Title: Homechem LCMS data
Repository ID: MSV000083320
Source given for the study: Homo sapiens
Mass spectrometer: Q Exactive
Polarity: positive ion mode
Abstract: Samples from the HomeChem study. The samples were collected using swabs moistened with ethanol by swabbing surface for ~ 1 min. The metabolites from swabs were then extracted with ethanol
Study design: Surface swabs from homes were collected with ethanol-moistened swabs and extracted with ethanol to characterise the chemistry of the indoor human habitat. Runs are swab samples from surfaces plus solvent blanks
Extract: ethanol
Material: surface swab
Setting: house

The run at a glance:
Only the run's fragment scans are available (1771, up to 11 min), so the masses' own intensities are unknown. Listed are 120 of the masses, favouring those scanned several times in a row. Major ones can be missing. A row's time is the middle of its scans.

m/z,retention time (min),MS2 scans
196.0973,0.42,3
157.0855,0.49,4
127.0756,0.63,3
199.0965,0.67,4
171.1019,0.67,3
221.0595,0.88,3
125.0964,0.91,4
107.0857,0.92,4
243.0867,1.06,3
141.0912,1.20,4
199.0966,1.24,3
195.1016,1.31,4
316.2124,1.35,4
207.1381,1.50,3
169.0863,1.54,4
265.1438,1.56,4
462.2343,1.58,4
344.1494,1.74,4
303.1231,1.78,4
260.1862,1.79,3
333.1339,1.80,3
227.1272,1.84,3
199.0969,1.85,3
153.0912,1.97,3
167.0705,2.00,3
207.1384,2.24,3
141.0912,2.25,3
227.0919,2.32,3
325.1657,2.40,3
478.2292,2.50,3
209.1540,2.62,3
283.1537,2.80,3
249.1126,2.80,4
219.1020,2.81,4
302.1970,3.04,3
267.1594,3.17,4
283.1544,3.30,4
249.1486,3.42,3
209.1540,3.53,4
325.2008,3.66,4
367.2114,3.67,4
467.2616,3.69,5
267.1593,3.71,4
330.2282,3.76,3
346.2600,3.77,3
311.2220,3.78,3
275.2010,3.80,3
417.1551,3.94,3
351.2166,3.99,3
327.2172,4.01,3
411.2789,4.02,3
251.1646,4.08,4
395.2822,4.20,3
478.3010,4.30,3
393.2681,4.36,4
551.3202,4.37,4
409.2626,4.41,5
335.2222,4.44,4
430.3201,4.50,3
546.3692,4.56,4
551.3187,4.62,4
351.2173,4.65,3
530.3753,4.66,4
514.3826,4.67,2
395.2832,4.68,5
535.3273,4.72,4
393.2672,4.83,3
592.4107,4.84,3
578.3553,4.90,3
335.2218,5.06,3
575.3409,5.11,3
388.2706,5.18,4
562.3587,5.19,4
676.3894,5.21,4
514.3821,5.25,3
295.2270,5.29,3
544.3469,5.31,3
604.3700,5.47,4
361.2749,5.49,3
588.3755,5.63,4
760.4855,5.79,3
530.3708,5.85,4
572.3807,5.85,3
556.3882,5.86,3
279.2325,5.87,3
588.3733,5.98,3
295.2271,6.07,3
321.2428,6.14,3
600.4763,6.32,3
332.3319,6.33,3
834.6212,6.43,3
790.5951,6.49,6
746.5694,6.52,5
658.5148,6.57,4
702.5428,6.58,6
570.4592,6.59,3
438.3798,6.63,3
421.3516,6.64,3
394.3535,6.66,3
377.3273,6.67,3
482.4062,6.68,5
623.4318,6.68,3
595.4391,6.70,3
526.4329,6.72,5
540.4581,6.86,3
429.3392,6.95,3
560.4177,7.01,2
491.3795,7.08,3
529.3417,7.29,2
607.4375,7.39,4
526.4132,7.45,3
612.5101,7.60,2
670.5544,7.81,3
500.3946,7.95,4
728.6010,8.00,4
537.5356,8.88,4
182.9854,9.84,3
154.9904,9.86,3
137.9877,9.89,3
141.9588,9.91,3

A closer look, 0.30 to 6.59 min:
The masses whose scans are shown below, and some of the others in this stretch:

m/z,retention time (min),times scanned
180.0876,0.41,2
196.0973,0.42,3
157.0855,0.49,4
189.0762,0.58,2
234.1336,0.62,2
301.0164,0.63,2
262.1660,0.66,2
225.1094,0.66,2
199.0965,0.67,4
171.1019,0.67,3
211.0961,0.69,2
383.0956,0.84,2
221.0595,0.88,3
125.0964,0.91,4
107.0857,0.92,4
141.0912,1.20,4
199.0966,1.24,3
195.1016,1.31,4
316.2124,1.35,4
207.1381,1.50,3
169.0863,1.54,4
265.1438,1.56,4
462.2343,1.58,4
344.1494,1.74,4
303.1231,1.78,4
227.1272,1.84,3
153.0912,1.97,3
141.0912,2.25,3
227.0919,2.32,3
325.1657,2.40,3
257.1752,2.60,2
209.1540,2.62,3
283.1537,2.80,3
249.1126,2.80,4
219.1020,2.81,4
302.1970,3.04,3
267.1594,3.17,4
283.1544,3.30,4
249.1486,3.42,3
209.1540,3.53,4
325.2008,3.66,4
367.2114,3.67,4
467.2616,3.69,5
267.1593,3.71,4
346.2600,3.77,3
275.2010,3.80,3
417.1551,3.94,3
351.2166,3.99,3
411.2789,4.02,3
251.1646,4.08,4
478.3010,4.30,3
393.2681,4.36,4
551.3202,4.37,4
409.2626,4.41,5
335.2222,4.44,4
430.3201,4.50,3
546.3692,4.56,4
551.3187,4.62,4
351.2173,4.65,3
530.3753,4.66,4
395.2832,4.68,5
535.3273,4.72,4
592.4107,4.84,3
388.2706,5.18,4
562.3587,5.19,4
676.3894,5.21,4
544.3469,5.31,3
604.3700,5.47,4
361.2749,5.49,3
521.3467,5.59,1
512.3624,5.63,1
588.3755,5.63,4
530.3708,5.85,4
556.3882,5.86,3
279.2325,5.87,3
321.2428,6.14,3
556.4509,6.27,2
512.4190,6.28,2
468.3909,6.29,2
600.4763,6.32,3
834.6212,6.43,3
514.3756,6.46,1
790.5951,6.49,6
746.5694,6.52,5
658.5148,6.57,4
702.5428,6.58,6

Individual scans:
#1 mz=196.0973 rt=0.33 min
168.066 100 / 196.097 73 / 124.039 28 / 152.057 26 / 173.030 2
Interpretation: Likely formula C10H14NO3 ([M]+, ion C10H14NO3+). Estimated probability 0.84.
Ranked candidates for C10H14NO3 [M]+: CCOC(=O)c1ccc[n+](CCO)c1 (in silico) (17%); CCOC(=O)c1cc[n+](CCO)cc1 (in silico) (4%); not listed (79%)
Assigned peaks: 124.039 C6H6NO2+ loss of C4H8O; 168.066 C8H10NO3+ loss of C2H4; 196.097 precursor

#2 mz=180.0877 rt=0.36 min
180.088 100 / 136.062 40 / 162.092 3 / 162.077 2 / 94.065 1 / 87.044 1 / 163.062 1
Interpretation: Tentative composition C7H10N5O+. Estimated probability 0.61.
Ranked candidates for C7H9N5O [M+H]+: 2-(6-aminopurin-9-yl)ethanol, Nc1ncnc2c1ncn2CCO (29%); 2-(6-imino-7H-purin-1-yl)ethanol, N=c1c2[nH]cnc2ncn1CCO (11%); not listed (60%)
Assigned peaks: 136.062 C5H6N5+ loss of C2H4O; 162.077 C7H8N5+ loss of H2O; 180.088 precursor

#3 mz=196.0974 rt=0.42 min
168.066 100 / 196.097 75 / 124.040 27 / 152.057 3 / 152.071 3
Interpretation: Likely formula C10H14NO3 ([M]+, ion C10H14NO3+). Estimated probability 0.84.
Ranked candidates for C10H14NO3 [M]+: CCOC(=O)c1ccc[n+](CCO)c1 (in silico) (17%); CCOC(=O)c1cc[n+](CCO)cc1 (in silico) (4%); not listed (79%)
Assigned peaks: 124.040 C6H6NO2+ loss of C4H8O; 168.066 C8H10NO3+ loss of C2H4; 196.097 precursor

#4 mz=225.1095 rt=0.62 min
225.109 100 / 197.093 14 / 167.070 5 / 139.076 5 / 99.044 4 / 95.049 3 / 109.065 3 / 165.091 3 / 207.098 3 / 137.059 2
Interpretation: Tentative composition C10H18NaO4+. A better scan would help confirm this.

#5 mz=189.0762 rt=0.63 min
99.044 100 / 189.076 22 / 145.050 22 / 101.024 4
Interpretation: Tentative composition C8H13O5+. Estimated probability 0.76.
Assigned peaks: 99.044 C5H7O2+ loss of C3H6O3; 101.024 C4H5O3+ loss of C4H8O2; 145.050 C6H9O4+ loss of C2H4O; 189.076 precursor

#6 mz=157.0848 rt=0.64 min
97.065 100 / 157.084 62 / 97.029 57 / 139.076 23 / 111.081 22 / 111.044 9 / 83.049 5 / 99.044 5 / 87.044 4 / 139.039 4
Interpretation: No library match. No formula scored well. Small ions: 111.081 C7H11O+, 111.044 C6H7O2+, 97.065 C6H9O+, 97.029 C5H5O2+, 83.049 C5H7O+.

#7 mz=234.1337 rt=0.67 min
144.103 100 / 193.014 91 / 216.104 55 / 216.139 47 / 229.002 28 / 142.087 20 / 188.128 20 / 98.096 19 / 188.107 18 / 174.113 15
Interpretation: Composition C10H20NO5+; not identified further. A better scan would help confirm this.

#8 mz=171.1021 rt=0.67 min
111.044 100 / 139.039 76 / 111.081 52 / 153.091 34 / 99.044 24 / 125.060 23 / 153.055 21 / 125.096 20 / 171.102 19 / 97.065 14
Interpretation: Likely formula C9H14O3 ([M+H]+, ion C9H15O3+). Estimated probability 0.80.
Assigned peaks: 97.065 C6H9O+ loss of C3H6O2; 99.044 C5H7O2+ loss of C4H8O; 111.044 C6H7O2+ loss of C3H8O; 111.081 C7H11O+ loss of C2H4O2; 125.060 C7H9O2+ loss of C2H6O; 153.091 C9H13O2+ loss of H2O; 171.102 precursor

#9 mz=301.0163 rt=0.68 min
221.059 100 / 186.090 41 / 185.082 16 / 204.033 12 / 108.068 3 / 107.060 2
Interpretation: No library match. Candidate ion formulas, none certain: C10H10ClN4O3S+, score 0.38. Losses from the precursor: SO3 to 221.059.

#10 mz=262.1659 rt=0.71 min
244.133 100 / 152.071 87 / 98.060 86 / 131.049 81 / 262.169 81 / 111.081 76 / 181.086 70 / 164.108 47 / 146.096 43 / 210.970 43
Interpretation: Likely formula C12H23NO5 ([M+H]+, ion C12H24NO5+). A better scan would help confirm this. Estimated probability 0.75.
Assigned peaks: 98.060 C5H8NO+; 111.081 C7H11O+; 131.049 C9H7O+; 146.096 C10H12N+; 164.108 C10H14NO+; 181.086 C10H13O3+

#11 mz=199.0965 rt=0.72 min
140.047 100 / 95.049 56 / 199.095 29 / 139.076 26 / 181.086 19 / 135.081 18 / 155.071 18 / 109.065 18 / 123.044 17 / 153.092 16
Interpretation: Likely formula C10H14O4 ([M+H]+, ion C10H15O4+). A better scan would help confirm this. Estimated probability 0.80.
Assigned peaks: 95.049 C6H7O+; 109.065 C7H9O+ loss of C3H6O3; 123.044 C7H7O2+ loss of C3H8O2; 139.076 C8H11O2+ loss of C2H4O2; 140.047 C7H8O3+•; 153.092 C9H13O2+ loss of CH2O2; 155.071 C8H11O3+ loss of C2H4O; 181.086 C10H13O3+ loss of H2O; 199.095 precursor

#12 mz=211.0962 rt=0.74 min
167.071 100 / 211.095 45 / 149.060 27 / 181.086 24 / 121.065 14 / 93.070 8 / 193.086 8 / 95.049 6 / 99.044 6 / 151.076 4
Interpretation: Tentative composition C11H15O4+. A better scan would help confirm this. Estimated probability 0.81.
Assigned peaks: 93.070 C7H9+; 95.049 C6H7O+; 99.044 C5H7O2+; 121.065 C8H9O+ loss of C3H6O3; 149.060 C9H9O2+ loss of C2H6O2; 151.076 C9H11O2+ loss of C2H4O2; 167.071 C9H11O3+ loss of C2H4O; 181.086 C10H13O3+ loss of CH2O; 193.086 C11H13O3+ loss of H2O; 211.095 precursor

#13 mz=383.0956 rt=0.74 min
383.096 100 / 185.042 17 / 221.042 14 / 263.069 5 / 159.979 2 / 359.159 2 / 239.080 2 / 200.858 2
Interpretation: [M+Na]+ of C15H20O10; probably COc1cc(C(=O)OC2OC(CO)C(O)C(O)C2O)cc(O)c1OC or a near isomer. A better scan would help confirm this. Estimated probability 0.71.
Assigned peaks: 185.042 C6H10NaO5+; 221.042 C9H10NaO5+; 383.096 precursor

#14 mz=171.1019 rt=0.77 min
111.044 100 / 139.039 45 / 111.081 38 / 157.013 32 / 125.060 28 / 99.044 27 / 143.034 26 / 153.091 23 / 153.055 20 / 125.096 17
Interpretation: Likely formula C9H14O3 ([M+H]+, ion C9H15O3+). Estimated probability 0.78.
Assigned peaks: 99.044 C5H7O2+ loss of C4H8O; 111.044 C6H7O2+ loss of C3H8O; 111.081 C7H11O+ loss of C2H4O2; 125.060 C7H9O2+ loss of C2H6O; 153.091 C9H13O2+ loss of H2O

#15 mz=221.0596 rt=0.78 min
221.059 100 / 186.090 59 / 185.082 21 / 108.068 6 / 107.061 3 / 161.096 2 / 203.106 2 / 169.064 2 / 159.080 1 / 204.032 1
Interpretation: Likely formula C10H9ClN4 ([M+H]+, ion C10H10ClN4+). A better scan would help confirm this. Estimated probability 0.81.
Assigned peaks: 107.061 C6H7N2+; 185.082 C10H9N4+ loss of HCl; 186.090 C10H10N4+•; 221.059 precursor

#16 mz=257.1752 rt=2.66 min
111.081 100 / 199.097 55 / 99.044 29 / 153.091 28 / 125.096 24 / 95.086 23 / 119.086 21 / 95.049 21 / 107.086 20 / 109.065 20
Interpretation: Composition C14H25O4+; not identified further. Estimated probability 0.95.
Assigned peaks: 95.049 C6H7O+; 95.086 C7H11+; 99.044 C5H7O2+; 107.086 C8H11+; 109.065 C7H9O+; 111.081 C7H11O+; 119.086 C9H11+; 153.091 C9H13O2+; 199.097 C10H15O4+ loss of C4H10

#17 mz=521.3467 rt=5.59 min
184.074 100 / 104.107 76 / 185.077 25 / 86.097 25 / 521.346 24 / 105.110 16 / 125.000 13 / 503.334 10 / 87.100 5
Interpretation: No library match. No formula scored well. Small ions: 104.107 C5H14NO+, 86.097 C5H12N+. Often a marker: 104.107 (choline); isomers are possible.

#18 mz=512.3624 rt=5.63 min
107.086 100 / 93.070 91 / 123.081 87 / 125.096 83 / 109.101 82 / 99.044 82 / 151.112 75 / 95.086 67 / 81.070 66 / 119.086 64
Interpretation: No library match. Candidate ion formulas, none certain: C25H54NO7S+, score 0.15. Small ions: 151.112 C10H15O+, 119.086 C9H11+, 109.101 C8H13+, 107.086 C8H11+, 99.044 C5H7O2+, 95.086 C7H11+, 93.070 C7H9+, 81.070 C6H9+.

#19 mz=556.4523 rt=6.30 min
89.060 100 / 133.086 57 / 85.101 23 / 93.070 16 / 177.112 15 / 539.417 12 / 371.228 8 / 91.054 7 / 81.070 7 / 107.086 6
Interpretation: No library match. No formula scored well. Small ions: 107.086 C8H11+, 93.070 C7H9+, 91.054 C7H7+, 89.060 C4H9O2+, 85.101 C6H13+, 81.070 C6H9+. Often a marker: 89.060 (polyethylene glycol unit); isomers are possible.

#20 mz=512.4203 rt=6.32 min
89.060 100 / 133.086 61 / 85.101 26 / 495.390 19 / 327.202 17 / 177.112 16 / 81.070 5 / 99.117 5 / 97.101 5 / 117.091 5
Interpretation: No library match. No formula scored well. Small ions: 89.060 C4H9O2+, 85.101 C6H13+, 81.070 C6H9+. Often a marker: 89.060 (polyethylene glycol unit); isomers are possible.

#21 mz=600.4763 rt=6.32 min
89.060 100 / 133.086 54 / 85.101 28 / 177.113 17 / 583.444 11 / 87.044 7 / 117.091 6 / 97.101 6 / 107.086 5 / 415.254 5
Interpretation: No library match. No formula scored well. Small ions: 117.091 C6H13O2+, 97.101 C7H13+, 89.060 C4H9O2+, 87.044 C4H7O2+, 85.101 C6H13+. Often a marker: 89.060 (polyethylene glycol unit); isomers are possible.

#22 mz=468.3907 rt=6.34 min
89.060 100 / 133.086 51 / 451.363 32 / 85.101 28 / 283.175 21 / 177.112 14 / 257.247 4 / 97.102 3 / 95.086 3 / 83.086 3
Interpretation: Likely formula C24H50O7 ([M+NH4]+, ion C24H54NO7+). Estimated probability 0.81. Likely class: Organooxygen compounds.
Ranked candidates for C24H50O7 [M+NH4]+: Hexaethylene glycol monododecyl ether, CCCCCCCCCCCCOCCOCCOCCOCCOCCOCCO (38%); CCCCCCCCCCC(C)OCCOCCOCCOCCOCCOCCO (in silico) (5%); not listed (57%)
Assigned peaks: 85.101 C6H13+; 257.247 C16H33O2+; 283.175 C12H27O7+; 451.363 C24H51O7+ loss of NH3

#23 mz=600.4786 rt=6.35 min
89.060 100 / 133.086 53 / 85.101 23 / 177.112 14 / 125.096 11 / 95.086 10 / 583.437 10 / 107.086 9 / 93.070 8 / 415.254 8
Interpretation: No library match. No formula scored well. Small ions: 107.086 C8H11+, 95.086 C7H11+, 93.070 C7H9+, 89.060 C4H9O2+, 85.101 C6H13+. Often a marker: 89.060 (polyethylene glycol unit); isomers are possible.

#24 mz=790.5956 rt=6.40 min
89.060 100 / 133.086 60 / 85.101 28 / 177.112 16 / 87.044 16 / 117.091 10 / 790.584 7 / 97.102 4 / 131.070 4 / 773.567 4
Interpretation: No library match. No formula scored well. Small ions: 117.091 C6H13O2+, 89.060 C4H9O2+, 87.044 C4H7O2+, 85.101 C6H13+. Often a marker: 89.060 (polyethylene glycol unit); isomers are possible.

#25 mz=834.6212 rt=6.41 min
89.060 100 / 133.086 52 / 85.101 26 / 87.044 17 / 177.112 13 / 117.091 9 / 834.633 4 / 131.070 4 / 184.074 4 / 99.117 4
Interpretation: [M+NH4]+ of C41H84O15; a weak lead is CCCCCCCCCCCCCOCCOCCOCCOCCOCCOCCOCCOCCOCCOCCOCCOCCOCCOCCO or something close to it. Estimated probability 0.51.
Ranked candidates for C41H84O15 [M+NH4]+: CCCCCCCCCCCCCOCCOCCOCCOCCOCCOCCOCCOCCOCCOCCOCCOCCOCCOCCO (37%); CC(C)CCCCCCCCCCOCCOCCOCCOCCOCCOCCOCCOCCOCCOCCOCCOCCOCCOCCO (5%); not listed (58%)
Assigned peaks: 85.101 C6H13+; 87.044 C4H7O2+; 89.060 C4H9O2+; 117.091 C6H13O2+; 131.070 C6H11O3+; 177.112 C8H17O4+

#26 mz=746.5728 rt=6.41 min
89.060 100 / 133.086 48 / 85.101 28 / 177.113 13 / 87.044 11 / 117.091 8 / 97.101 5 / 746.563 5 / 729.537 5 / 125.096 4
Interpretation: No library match. No formula scored well. Small ions: 117.091 C6H13O2+, 97.101 C7H13+, 89.060 C4H9O2+, 87.044 C4H7O2+, 85.101 C6H13+. Often a marker: 89.060 (polyethylene glycol unit); isomers are possible.

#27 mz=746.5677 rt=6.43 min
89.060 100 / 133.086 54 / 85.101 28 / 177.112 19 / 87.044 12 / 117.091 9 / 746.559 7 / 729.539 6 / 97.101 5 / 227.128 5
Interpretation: [M+NH4]+ of C37H76O13; a weak lead is CCCCCCCCCCCCCOCCOCCOCCOCCOCCOCCOCCOCCOCCOCCOCCOCCO or something close to it. Estimated probability 0.51.
Ranked candidates for C37H76O13 [M+NH4]+: CCCCCCCCCCCCCOCCOCCOCCOCCOCCOCCOCCOCCOCCOCCOCCOCCO (37%); CC(C)CCCCCCCCCCOCCOCCOCCOCCOCCOCCOCCOCCOCCOCCOCCOCCO (4%); not listed (59%)
Assigned peaks: 85.101 C6H13+; 87.044 C4H7O2+; 89.060 C4H9O2+; 97.101 C7H13+; 117.091 C6H13O2+; 177.112 C8H17O4+; 227.128 C12H19O4+; 729.539 C37H77O13+ loss of NH3; 746.559 precursor

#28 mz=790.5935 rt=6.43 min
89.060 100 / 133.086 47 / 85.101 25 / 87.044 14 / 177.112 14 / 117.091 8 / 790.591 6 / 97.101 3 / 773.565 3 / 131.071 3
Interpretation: Likely formula C39H80O14 ([M+NH4]+, ion C39H84NO14+). Estimated probability 0.84.
Ranked candidates for C39H80O14 [M+NH4]+: CCCCCCCCCCCCCOCCOCCOCCOCCOCCOCCOCCOCCOCCOCCOCCOCCOCCO (45%); CC(C)CCCCCCCCCCOCCOCCOCCOCCOCCOCCOCCOCCOCCOCCOCCOCCOCCO (5%); not listed (50%)
Assigned peaks: 85.101 C6H13+; 87.044 C4H7O2+; 89.060 C4H9O2+; 117.091 C6H13O2+; 177.112 C8H17O4+; 790.591 precursor

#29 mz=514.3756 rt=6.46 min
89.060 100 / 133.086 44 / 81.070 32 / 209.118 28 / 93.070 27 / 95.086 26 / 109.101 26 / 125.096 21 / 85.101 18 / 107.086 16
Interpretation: Tentative composition C28H52NO7+. Estimated probability 0.70.
Ranked candidates for C28H48O7 [M+NH4]+: Pladienolide, CCC(O)C(C)C1OC1CC(C)C=CC=C(C)C1OC(=O)CC(O)CCC(C)(O)C(O)CCC1C (14%); not listed (86%)
Assigned peaks: 81.070 C6H9+; 85.101 C6H13+; 93.070 C7H9+; 95.086 C7H11+; 107.086 C8H11+; 109.101 C8H13+; 209.118 C12H17O3+

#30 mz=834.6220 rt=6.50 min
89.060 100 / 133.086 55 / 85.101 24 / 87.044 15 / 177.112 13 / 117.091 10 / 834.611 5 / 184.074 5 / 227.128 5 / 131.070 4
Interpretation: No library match. No formula scored well. Small ions: 117.091 C6H13O2+, 89.060 C4H9O2+, 87.044 C4H7O2+, 85.101 C6H13+. Often a marker: 89.060 (polyethylene glycol unit); isomers are possible.

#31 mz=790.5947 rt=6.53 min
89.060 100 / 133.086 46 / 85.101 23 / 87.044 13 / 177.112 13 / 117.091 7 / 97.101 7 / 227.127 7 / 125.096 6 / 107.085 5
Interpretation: Likely formula C39H80O14 ([M+NH4]+, ion C39H84NO14+). Estimated probability 0.82.
Ranked candidates for C39H80O14 [M+NH4]+: CCCCCCCCCCCCCOCCOCCOCCOCCOCCOCCOCCOCCOCCOCCOCCOCCOCCO (45%); CC(C)CCCCCCCCCCOCCOCCOCCOCCOCCOCCOCCOCCOCCOCCOCCOCCOCCO (5%); not listed (50%)
Assigned peaks: 85.101 C6H13+; 87.044 C4H7O2+; 89.060 C4H9O2+; 97.101 C7H13+; 107.085 C8H11+; 117.091 C6H13O2+; 177.112 C8H17O4+; 227.127 C12H19O4+

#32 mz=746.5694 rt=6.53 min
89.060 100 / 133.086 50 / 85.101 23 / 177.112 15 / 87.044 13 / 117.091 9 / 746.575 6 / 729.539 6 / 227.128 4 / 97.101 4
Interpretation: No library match. No formula scored well. Small ions: 117.091 C6H13O2+, 89.060 C4H9O2+, 87.044 C4H7O2+, 85.101 C6H13+. Often a marker: 89.060 (polyethylene glycol unit); isomers are possible.

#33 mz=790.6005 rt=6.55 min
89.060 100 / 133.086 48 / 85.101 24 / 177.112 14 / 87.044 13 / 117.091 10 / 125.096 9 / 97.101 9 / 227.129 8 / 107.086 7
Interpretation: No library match. No formula scored well. Small ions: 117.091 C6H13O2+, 107.086 C8H11+, 97.101 C7H13+, 89.060 C4H9O2+, 87.044 C4H7O2+, 85.101 C6H13+. Often a marker: 89.060 (polyethylene glycol unit); isomers are possible.

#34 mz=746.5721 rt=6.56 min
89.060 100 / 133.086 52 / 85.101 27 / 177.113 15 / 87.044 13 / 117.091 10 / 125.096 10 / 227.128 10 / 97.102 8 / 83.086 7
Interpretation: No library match. No formula scored well. Small ions: 117.091 C6H13O2+, 97.102 C7H13+, 89.060 C4H9O2+, 87.044 C4H7O2+, 85.101 C6H13+, 83.086 C6H11+. Often a marker: 89.060 (polyethylene glycol unit); isomers are possible.

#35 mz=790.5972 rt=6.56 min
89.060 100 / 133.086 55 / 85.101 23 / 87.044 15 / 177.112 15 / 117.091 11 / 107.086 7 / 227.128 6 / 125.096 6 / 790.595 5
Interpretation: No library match. No formula scored well. Small ions: 117.091 C6H13O2+, 107.086 C8H11+, 89.060 C4H9O2+, 87.044 C4H7O2+, 85.101 C6H13+. Often a marker: 89.060 (polyethylene glycol unit); isomers are possible.

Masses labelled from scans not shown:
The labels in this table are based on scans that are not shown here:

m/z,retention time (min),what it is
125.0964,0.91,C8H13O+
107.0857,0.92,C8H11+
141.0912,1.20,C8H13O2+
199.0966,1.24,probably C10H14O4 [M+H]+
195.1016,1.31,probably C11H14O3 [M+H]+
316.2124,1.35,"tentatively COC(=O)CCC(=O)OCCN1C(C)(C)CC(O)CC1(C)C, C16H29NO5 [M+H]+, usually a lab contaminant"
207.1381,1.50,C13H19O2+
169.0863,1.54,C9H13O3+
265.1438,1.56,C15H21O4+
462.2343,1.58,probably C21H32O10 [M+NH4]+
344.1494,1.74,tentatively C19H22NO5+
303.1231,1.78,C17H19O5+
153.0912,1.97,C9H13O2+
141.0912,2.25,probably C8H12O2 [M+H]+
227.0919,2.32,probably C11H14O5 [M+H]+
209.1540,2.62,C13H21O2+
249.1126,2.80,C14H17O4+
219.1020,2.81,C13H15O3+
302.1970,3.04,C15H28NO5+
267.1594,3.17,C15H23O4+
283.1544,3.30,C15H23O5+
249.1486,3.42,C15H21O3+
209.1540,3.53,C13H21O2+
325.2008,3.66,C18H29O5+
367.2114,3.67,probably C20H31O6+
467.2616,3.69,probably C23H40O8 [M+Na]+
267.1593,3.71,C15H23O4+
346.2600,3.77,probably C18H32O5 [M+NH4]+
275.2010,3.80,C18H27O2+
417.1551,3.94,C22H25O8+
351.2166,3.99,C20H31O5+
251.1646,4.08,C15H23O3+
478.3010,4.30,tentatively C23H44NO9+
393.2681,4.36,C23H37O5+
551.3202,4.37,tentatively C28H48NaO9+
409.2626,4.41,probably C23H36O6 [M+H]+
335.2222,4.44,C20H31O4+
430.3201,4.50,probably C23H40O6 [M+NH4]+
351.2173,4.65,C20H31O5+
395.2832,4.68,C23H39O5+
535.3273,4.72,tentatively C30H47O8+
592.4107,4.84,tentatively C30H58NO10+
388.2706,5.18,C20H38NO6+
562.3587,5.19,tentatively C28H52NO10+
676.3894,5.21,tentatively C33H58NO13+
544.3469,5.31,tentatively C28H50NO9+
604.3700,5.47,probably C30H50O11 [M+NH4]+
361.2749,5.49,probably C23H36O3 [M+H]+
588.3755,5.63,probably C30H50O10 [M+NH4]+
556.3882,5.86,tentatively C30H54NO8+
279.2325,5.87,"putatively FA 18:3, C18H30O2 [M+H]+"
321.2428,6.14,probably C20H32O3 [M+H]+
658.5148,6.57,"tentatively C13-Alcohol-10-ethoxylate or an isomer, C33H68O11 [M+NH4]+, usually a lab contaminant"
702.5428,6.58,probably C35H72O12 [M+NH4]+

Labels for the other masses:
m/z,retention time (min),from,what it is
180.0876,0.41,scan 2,tentatively C7H10N5O+
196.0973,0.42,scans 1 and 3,probably C10H14NO3 [M]+
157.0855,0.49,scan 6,no label
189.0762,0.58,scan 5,tentatively C8H13O5+
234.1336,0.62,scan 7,probably C10H20NO5+
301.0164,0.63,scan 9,no label
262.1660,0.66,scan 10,probably C12H23NO5 [M+H]+
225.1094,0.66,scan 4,tentatively C10H18NaO4+
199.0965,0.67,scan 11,probably C10H14O4 [M+H]+
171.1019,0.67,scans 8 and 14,probably C9H14O3 [M+H]+
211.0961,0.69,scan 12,tentatively C11H15O4+
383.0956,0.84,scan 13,"likely COc1cc(C(=O)OC2OC(CO)C(O)C(O)C2O)cc(O)c1OC or an isomer, C15H20O10 [M+Na]+"
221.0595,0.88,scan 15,probably C10H9ClN4 [M+H]+
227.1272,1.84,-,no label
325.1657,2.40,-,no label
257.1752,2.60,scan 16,C14H25O4+
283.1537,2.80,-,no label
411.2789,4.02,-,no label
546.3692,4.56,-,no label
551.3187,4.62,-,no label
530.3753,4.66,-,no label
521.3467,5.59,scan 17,no label
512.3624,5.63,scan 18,no label
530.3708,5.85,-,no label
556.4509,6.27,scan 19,no label
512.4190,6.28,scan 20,no label
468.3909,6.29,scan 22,probably C24H50O7 [M+NH4]+
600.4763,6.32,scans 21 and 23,no label
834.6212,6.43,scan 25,"tentatively CCCCCCCCCCCCCOCCOCCOCCOCCOCCOCCOCCOCCOCCOCCOCCOCCOCCOCCO or an isomer, C41H84O15 [M+NH4]+, usually a lab contaminant"
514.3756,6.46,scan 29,tentatively C28H52NO7+
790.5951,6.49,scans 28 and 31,probably C39H80O14 [M+NH4]+
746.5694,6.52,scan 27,"tentatively CCCCCCCCCCCCCOCCOCCOCCOCCOCCOCCOCCOCCOCCOCCOCCOCCO or an isomer, C37H76O13 [M+NH4]+, usually a lab contaminant"